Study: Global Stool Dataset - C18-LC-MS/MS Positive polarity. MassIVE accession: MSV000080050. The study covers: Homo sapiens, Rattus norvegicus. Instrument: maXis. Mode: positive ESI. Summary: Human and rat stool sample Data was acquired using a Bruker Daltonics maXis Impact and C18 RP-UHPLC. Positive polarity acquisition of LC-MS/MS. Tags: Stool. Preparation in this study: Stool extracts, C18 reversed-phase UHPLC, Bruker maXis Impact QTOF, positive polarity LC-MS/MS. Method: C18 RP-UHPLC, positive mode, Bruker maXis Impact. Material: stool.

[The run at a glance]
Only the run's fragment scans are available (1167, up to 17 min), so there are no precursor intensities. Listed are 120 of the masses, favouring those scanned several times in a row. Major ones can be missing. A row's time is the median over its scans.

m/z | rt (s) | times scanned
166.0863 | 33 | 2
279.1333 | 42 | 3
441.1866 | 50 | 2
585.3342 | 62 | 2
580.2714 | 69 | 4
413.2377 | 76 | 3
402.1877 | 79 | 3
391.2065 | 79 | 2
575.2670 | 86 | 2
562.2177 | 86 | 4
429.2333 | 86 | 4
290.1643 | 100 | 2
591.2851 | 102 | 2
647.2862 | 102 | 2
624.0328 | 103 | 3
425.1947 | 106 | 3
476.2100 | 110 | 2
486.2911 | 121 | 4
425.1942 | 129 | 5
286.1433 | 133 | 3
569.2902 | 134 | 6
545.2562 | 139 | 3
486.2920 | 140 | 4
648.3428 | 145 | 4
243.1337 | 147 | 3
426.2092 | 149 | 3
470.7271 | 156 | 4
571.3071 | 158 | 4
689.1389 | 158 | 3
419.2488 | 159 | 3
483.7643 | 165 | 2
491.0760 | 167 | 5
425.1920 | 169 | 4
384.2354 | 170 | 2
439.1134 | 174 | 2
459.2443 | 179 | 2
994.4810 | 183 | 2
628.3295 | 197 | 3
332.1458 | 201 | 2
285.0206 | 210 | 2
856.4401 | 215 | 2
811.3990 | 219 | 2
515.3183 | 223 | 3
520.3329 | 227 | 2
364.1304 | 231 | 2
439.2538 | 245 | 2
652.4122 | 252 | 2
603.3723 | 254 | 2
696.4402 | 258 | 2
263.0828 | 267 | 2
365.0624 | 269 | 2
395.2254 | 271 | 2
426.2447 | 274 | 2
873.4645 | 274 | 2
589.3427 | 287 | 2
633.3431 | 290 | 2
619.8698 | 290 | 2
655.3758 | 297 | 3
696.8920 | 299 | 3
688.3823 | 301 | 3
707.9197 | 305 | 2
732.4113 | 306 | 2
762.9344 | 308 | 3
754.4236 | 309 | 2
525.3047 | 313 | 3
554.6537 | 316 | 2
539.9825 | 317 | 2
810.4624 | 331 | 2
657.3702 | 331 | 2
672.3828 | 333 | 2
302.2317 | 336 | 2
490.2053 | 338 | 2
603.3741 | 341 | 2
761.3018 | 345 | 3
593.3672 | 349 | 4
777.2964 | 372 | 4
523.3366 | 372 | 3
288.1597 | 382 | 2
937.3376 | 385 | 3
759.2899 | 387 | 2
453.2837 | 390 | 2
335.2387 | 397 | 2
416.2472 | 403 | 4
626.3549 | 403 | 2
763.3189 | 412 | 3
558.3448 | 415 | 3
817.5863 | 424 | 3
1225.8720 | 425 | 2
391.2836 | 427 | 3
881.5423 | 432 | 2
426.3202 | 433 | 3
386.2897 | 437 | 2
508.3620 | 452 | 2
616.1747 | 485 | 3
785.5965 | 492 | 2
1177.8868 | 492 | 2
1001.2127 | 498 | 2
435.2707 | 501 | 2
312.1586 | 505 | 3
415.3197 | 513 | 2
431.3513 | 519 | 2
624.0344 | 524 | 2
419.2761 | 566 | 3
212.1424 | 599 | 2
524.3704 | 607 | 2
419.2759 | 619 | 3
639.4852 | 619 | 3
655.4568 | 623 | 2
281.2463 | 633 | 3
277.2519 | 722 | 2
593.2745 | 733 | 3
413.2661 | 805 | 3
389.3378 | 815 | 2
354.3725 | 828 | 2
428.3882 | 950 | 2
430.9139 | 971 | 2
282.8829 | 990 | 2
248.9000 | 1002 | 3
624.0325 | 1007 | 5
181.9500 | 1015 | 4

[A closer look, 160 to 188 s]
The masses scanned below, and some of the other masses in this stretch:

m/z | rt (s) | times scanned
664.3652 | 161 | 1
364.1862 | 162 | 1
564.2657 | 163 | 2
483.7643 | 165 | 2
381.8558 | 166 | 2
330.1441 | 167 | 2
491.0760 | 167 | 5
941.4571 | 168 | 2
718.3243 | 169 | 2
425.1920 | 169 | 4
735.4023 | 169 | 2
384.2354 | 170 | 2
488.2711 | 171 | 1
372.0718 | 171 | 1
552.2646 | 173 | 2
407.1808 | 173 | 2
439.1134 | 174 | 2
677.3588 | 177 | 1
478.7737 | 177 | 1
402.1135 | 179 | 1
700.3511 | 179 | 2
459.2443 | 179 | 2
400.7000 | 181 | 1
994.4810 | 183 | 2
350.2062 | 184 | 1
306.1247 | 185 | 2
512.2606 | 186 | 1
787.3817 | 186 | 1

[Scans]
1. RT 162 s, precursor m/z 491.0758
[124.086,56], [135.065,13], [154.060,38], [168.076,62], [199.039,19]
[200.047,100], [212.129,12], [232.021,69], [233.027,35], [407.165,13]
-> Low-mass fragments fit 168.076 C7H10N3O2+, 124.086 C6H10N3+.

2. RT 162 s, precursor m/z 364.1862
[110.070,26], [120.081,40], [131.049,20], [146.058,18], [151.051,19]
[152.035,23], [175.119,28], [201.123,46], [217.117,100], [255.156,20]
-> Likely formula C18H25N3O5 ([M+H]+, ion C18H26N3O5+). This scan alone may not settle the call. Confidence 0.86.
Possible structures for C18H25N3O5 [M+H]+ (probability):
  0.43 Phe-Thr-Pro, CC(O)C(NC(=O)C(N)Cc1ccccc1)C(=O)N1CCCC1C(=O)O
  0.09 Thr-Phe-Pro, CC(O)C(N)C(=O)NC(Cc1ccccc1)C(=O)N1CCCC1C(=O)O
  0.48 something else
Peaks:
  255.156 C12H21N3O3+•
  217.117 C9H17N2O4+
  201.123 C9H17N2O3+
  152.035 C7H6NO3+
  131.049 C9H7O+
  120.081 C8H10N+

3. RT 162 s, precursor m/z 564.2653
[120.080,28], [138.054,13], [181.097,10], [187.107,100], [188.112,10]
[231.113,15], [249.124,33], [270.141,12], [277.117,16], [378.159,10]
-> Ion formula probably C26H38N5O9+. Confidence 0.53.
Peaks:
  378.159 C13H24N5O8+
  270.141 C7H20N5O6+
  249.124 C13H17N2O3+
  231.113 C13H15N2O2+
  187.107 C8H15N2O3+
  181.097 C9H13N2O2+
  138.054 C7H8NO2+
  120.080 C8H10N+

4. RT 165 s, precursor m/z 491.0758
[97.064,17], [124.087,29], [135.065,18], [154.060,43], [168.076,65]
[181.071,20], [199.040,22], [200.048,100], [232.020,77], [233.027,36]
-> Low-mass fragments fit 168.076 C7H10N3O2+, 154.060 C6H8N3O2+.

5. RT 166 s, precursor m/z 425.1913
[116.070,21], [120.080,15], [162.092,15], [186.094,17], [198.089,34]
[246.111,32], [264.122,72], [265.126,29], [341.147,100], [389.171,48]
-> Likely formula C20H28N2O8 ([M+H]+, ion C20H29N2O8+). Confidence 0.93.
Possible structures for C20H28N2O8 [M+H]+ (probability):
  0.19 O=C(CNC(Cc1ccccc1)C(=O)N1CCCC1C(=O)O)C(O)C(O)C(O)CO (in silico)
  0.04 O=C(O)C1CCCN1C(=O)C(Cc1ccccc1)NCC1(O)OC(CO)C(O)C1O (in silico)
  0.77 something else
Peaks:
  389.171 C20H25N2O6+
  341.147 C19H21N2O4+
  264.122 C14H18NO4+
  246.111 C14H16NO3+
  198.089 C10H14O4+•
  120.080 C8H10N+
  116.070 C5H10NO2+

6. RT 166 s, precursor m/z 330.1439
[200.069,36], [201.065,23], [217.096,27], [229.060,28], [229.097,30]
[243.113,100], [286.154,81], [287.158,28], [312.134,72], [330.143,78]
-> Likely formula C17H19N3O4 ([M+H]+, ion C17H20N3O4+). Confidence 0.89.
Possible structures for C17H19N3O4 [M+H]+ (probability):
  0.19 O=C(O)c1cn(C2CC2)c2cc(N3CCNCC3)c(O)cc2c1=O
  0.09 O=C(O)c1cn(C2CC2)c2cc(N3CCNCC3)cc(O)c2c1=O (in silico)
  0.72 something else
Peaks:
  330.143 C17H20N3O4+ (precursor)
  312.134 C17H18N3O3+
  286.154 C16H20N3O2+
  243.113 C14H15N2O2+
  229.097 C13H13N2O2+
  229.060 C12H9N2O3+
  217.096 C12H13N2O2+
  201.065 C11H9N2O2+

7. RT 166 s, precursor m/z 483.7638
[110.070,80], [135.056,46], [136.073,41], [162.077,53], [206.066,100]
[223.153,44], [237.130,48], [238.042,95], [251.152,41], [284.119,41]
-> Not annotated.

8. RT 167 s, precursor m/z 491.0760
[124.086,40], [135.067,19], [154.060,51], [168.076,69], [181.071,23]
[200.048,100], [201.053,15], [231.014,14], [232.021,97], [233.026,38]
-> Low-mass fragments fit 154.060 C6H8N3O2+, 124.086 C6H10N3+.

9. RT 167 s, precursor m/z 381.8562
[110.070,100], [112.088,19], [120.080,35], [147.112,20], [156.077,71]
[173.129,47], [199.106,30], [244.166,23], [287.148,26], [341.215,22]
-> Low-mass fragments fit 147.112 C6H15N2O2+, 120.080 C8H10N+, 110.070 C5H8N3+.

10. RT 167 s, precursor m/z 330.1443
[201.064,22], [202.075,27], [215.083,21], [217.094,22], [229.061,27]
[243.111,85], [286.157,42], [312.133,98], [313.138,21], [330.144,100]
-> Likely formula C17H19N3O4 ([M+H]+, ion C17H20N3O4+).

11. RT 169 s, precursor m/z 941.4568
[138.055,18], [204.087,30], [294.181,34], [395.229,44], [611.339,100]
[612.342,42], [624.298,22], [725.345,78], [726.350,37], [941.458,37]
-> Low-mass fragments fit 138.055 C7H8NO2+.

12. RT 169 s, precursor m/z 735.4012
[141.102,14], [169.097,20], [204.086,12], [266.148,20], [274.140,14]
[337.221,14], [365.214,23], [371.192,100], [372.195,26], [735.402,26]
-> Low-mass fragments fit 169.097 C8H13N2O2+, 141.102 C7H13N2O+.

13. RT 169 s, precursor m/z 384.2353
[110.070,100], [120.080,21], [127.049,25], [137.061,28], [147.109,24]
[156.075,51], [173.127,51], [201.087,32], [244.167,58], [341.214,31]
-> Low-mass fragments fit 127.049 C5H7N2O2+, 120.080 C8H10N+.

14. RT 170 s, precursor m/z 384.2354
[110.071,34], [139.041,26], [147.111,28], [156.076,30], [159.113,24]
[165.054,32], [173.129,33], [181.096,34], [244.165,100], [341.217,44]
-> Low-mass fragments fit 159.113 C7H15N2O2+, 156.076 C6H10N3O2+.

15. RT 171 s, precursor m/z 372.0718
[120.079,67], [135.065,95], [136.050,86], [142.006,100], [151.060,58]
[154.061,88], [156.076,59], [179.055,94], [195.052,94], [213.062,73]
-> Low-mass fragments fit 156.076 C6H10N3O2+.

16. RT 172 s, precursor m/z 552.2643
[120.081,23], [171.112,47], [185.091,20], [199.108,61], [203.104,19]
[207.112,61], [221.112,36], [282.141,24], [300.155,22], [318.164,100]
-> Likely formula C25H37N5O9 ([M+H]+, ion C25H38N5O9+). Confidence 0.88.
Possible structures for C25H37N5O9 [M+H]+ (probability):
  0.19 CC(O)C(NC(=O)C(NC(=O)C1CCCN1C(=O)C(Cc1ccccc1)NC(=O)C(N)CO)C(C)O)C(=O)O (in silico)
  0.81 something else
Peaks:
  318.164 C13H24N3O6+
  300.155 C13H22N3O5+
  221.112 C8H17N2O5+
  207.112 C11H15N2O2+
  203.104 C11H13N3O+•
  199.108 C9H15N2O3+
  185.091 C8H13N2O3+
  171.112 C8H15N2O2+
  120.081 C8H10N+

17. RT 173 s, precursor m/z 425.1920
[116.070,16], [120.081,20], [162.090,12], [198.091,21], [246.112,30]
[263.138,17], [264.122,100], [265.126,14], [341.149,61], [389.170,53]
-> Likely formula C20H28N2O8 ([M+H]+, ion C20H29N2O8+). Confidence 0.99.
Possible structures for C20H28N2O8 [M+H]+ (probability):
  0.19 O=C(CNC(Cc1ccccc1)C(=O)N1CCCC1C(=O)O)C(O)C(O)C(O)CO (in silico)
  0.04 O=C(O)C1CCCN1C(=O)C(Cc1ccccc1)NCC1(O)OC(CO)C(O)C1O (in silico)
  0.77 something else
Peaks:
  389.170 C20H25N2O6+
  341.149 C19H21N2O4+
  264.122 C14H18NO4+
  263.138 C14H19N2O3+
  246.112 C14H16NO3+
  198.091 C13H12NO+
  162.090 C10H12NO+
  120.081 C8H10N+
  116.070 C5H10NO2+

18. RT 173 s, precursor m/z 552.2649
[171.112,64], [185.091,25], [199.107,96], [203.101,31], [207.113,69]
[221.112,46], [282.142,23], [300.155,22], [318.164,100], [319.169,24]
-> Likely formula C25H37N5O9 ([M+H]+, ion C25H38N5O9+). Confidence 0.89.
Possible structures for C25H37N5O9 [M+H]+ (probability):
  0.19 CC(O)C(NC(=O)C(NC(=O)C1CCCN1C(=O)C(Cc1ccccc1)NC(=O)C(N)CO)C(C)O)C(=O)O (in silico)
  0.81 something else
Peaks:
  318.164 C13H24N3O6+
  300.155 C13H22N3O5+
  221.112 C8H17N2O5+
  207.113 C11H15N2O2+
  199.107 C9H15N2O3+
  185.091 C8H13N2O3+
  171.112 C8H15N2O2+

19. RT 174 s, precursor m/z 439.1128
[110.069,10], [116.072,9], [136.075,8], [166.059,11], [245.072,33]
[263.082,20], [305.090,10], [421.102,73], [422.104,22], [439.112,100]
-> Neutral losses: H2O to 421.102, C6H8O6 to 263.082. Tentative formulas, best first: C14H23N4O10S+, score 0.21.

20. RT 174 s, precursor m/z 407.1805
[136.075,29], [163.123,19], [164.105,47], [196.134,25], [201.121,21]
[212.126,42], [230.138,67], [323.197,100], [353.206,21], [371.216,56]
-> Composition C20H27N2O7+; not identified further. This ion alone may not settle the call. Confidence 0.95.
Peaks:
  323.197 C17H27N2O4+
  230.138 C11H20NO4+
  196.134 C11H18NO2+
  163.123 C10H15N2+
  136.075 C8H10NO+

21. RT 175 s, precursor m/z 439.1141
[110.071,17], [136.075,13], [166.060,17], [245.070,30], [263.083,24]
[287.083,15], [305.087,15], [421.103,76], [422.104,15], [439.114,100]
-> Neutral losses: H2O to 421.103, C6H8O6 to 263.083. Low-mass fragments fit 110.071 C5H8N3+. Tentative formulas, best first: C17H24N2NaO8S+, score 0.43.

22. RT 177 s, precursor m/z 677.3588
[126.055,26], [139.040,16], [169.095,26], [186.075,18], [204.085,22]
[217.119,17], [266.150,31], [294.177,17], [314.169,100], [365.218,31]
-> No confident match or formula.

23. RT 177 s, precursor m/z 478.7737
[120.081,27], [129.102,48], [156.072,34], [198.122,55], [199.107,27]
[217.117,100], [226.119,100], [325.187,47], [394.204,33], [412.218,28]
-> Low-mass fragments fit 120.081 C8H10N+.

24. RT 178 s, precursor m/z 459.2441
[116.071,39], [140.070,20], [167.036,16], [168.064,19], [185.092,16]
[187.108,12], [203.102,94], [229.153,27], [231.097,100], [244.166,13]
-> Likely formula C20H34N4O8 ([M+H]+, ion C20H35N4O8+). Confidence 0.92.
Possible structures for C20H34N4O8 [M+H]+ (probability):
  0.06 CCC(C)C(NC(=O)C(CCC(=O)O)NC(=O)C(N)C(C)O)C(=O)N1CCCC1C(=O)O (in silico)
  0.06 CC(C)CC(NC(=O)C(CCC(=O)O)NC(=O)C(N)C(C)O)C(=O)N1CCCC1C(=O)O (in silico)
  0.88 something else
Peaks:
  244.166 C11H22N3O3+
  231.097 C9H15N2O5+
  229.153 C11H21N2O3+
  203.102 C8H15N2O4+
  187.108 C8H15N2O3+
  185.092 C8H13N2O3+
  168.064 C6H8N4O2+•
  140.070 C7H10NO2+
  116.071 C5H10NO2+

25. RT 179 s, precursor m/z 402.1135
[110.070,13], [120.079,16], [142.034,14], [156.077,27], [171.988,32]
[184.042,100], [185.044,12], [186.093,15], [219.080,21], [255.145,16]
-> Ion formula probably C16H24N3O5S2+. Confidence 0.56.
Possible structures for C16H20N2O5S2 [M+NH4]+ (probability):
  0.39 N-[2-[2-(benzenesulfonamido)ethoxy]ethyl]benzenesulfonamide, O=S(=O)(NCCOCCNS(=O)(=O)c1ccccc1)c1ccccc1
  0.61 something else
Peaks:
  255.145 C13H21NO4+•
  184.042 C8H10NO2S+
  171.988 C6H6NOS2+

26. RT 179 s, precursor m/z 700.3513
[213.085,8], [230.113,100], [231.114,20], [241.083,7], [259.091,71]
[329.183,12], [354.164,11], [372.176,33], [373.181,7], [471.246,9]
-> Tentatively CCC(C)C(NC(=O)C(CCC(=O)O)NC(=O)C(N)CCC(=O)O)C(=O)NC(C(=O)N1CCCC1C(=O)NC(CC(N)=O)C(=O)O)C(C)C or a related isomer (C30H49N7O12, [M+H]+). Confidence 0.52.
Possible structures for C30H49N7O12 [M+H]+ (probability):
  0.33 CCC(C)C(NC(=O)C(CCC(=O)O)NC(=O)C(N)CCC(=O)O)C(=O)NC(C(=O)N1CCCC1C(=O)NC(CC(N)=O)C(=O)O)C(C)C
  0.67 something else
Peaks:
  354.164 C16H24N3O6+
  259.091 C10H15N2O6+
  241.083 C11H9N6O+
  230.113 C9H16N3O4+

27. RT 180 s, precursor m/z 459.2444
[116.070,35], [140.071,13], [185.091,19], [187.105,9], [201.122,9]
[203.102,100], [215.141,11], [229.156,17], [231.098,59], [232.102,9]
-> Ion formula probably C20H35N4O8+. Confidence 0.55.
Peaks:
  231.098 C9H15N2O5+
  229.156 C14H19N3+•
  215.141 C13H17N3+•
  203.102 C8H15N2O4+
  185.091 C8H13N2O3+
  140.071 C7H10NO2+
  116.070 C5H10NO2+

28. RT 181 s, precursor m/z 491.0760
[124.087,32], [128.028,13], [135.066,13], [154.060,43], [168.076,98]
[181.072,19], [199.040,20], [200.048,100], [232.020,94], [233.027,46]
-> Low-mass fragments fit 154.060 C6H8N3O2+.

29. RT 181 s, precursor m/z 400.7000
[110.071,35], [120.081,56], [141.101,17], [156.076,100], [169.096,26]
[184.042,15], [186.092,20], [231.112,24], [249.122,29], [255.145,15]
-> Low-mass fragments fit 156.076 C6H10N3O2+, 120.081 C8H10N+, 110.071 C5H8N3+.

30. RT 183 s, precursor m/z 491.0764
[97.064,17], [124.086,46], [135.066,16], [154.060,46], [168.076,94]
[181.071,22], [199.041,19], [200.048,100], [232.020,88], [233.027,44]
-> Low-mass fragments fit 154.060 C6H8N3O2+, 124.086 C6H10N3+.

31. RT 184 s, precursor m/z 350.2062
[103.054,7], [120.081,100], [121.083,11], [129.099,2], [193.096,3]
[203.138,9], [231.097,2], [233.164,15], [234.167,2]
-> Likely formula C18H27N3O4 ([M+H]+, ion C18H28N3O4+). Confidence 0.94.
Possible structures for C18H27N3O4 [M+H]+ (probability):
  0.14 Phe-Leu-Ala, CC(C)CC(NC(=O)C(N)Cc1ccccc1)C(=O)NC(C)C(=O)O
  0.07 Phe-Ala-Ile, CCC(C)C(NC(=O)C(C)NC(=O)C(N)Cc1ccccc1)C(=O)O
  0.06 Phe-Ile-Ala, CCC(C)C(NC(=O)C(N)Cc1ccccc1)C(=O)NC(C)C(=O)O
  0.73 something else
Peaks:
  233.164 C14H21N2O+
  203.138 C9H19N2O3+
  120.081 C8H10N+
  103.054 C8H7+

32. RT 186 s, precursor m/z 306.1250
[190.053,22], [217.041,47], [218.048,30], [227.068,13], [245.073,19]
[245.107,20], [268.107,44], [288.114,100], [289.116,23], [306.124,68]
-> [M+H]+ of C15H16FN3O3, probably NCCNc1cc2c(cc1F)c(=O)c(C(=O)O)cn2C1CC1. Confidence 0.73.
Possible structures for C15H16FN3O3 [M+H]+ (probability):
  0.73 NCCNc1cc2c(cc1F)c(=O)c(C(=O)O)cn2C1CC1
  0.27 something else
Peaks:
  306.124 C15H17FN3O3+ (precursor)
  288.114 C15H15FN3O2+
  245.107 C14H14FN2O+
  245.073 C13H10FN2O2+
  227.068 C12H9N3O2+•
  218.048 C11H7FN2O2+•
  217.041 C11H6FN2O2+
  190.053 C10H7FN2O+•

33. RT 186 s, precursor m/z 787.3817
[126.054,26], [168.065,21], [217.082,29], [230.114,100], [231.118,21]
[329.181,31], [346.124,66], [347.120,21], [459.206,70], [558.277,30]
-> Ion formula probably C33H55N8O14+. This scan alone may not settle the call. Confidence 0.75.
Peaks:
  168.065 C8H10NO3+
  126.054 C6H8NO2+

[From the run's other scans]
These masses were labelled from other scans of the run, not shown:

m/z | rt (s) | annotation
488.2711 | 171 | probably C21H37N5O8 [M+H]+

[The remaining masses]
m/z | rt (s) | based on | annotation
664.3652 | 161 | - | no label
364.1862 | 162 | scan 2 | probably C18H25N3O5 [M+H]+
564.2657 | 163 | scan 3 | tentatively C26H38N5O9+
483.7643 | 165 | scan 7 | no label
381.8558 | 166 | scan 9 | no label
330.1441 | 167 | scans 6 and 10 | probably C17H19N3O4 [M+H]+
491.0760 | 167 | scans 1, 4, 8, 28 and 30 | no label
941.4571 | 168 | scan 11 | no label
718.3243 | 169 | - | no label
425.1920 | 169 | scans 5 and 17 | probably C20H28N2O8 [M+H]+
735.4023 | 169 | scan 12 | no label
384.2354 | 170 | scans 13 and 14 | no label
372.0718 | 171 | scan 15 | no label
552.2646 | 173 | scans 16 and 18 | probably C25H37N5O9 [M+H]+
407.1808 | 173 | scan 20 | probably C20H27N2O7+
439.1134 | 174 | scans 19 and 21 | no label
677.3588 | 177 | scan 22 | no label
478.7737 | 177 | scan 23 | no label
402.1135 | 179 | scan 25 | tentatively C16H24N3O5S2+
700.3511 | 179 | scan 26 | tentatively CCC(C)C(NC(=O)C(CCC(=O)O)NC(=O)C(N)CCC(=O)O)C(=O)NC(C(=O)N1CCCC1C(=O)NC(CC(N)=O)C(=O)O)C(C)C or an isomer, C30H49N7O12 [M+H]+
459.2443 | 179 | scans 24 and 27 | probably C20H34N4O8 [M+H]+
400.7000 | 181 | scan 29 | no label
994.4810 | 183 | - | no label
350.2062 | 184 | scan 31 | probably C18H27N3O4 [M+H]+
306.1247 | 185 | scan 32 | likely NCCNc1cc2c(cc1F)c(=O)c(C(=O)O)cn2C1CC1, C15H16FN3O3 [M+H]+
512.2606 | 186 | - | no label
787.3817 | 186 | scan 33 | tentatively C33H55N8O14+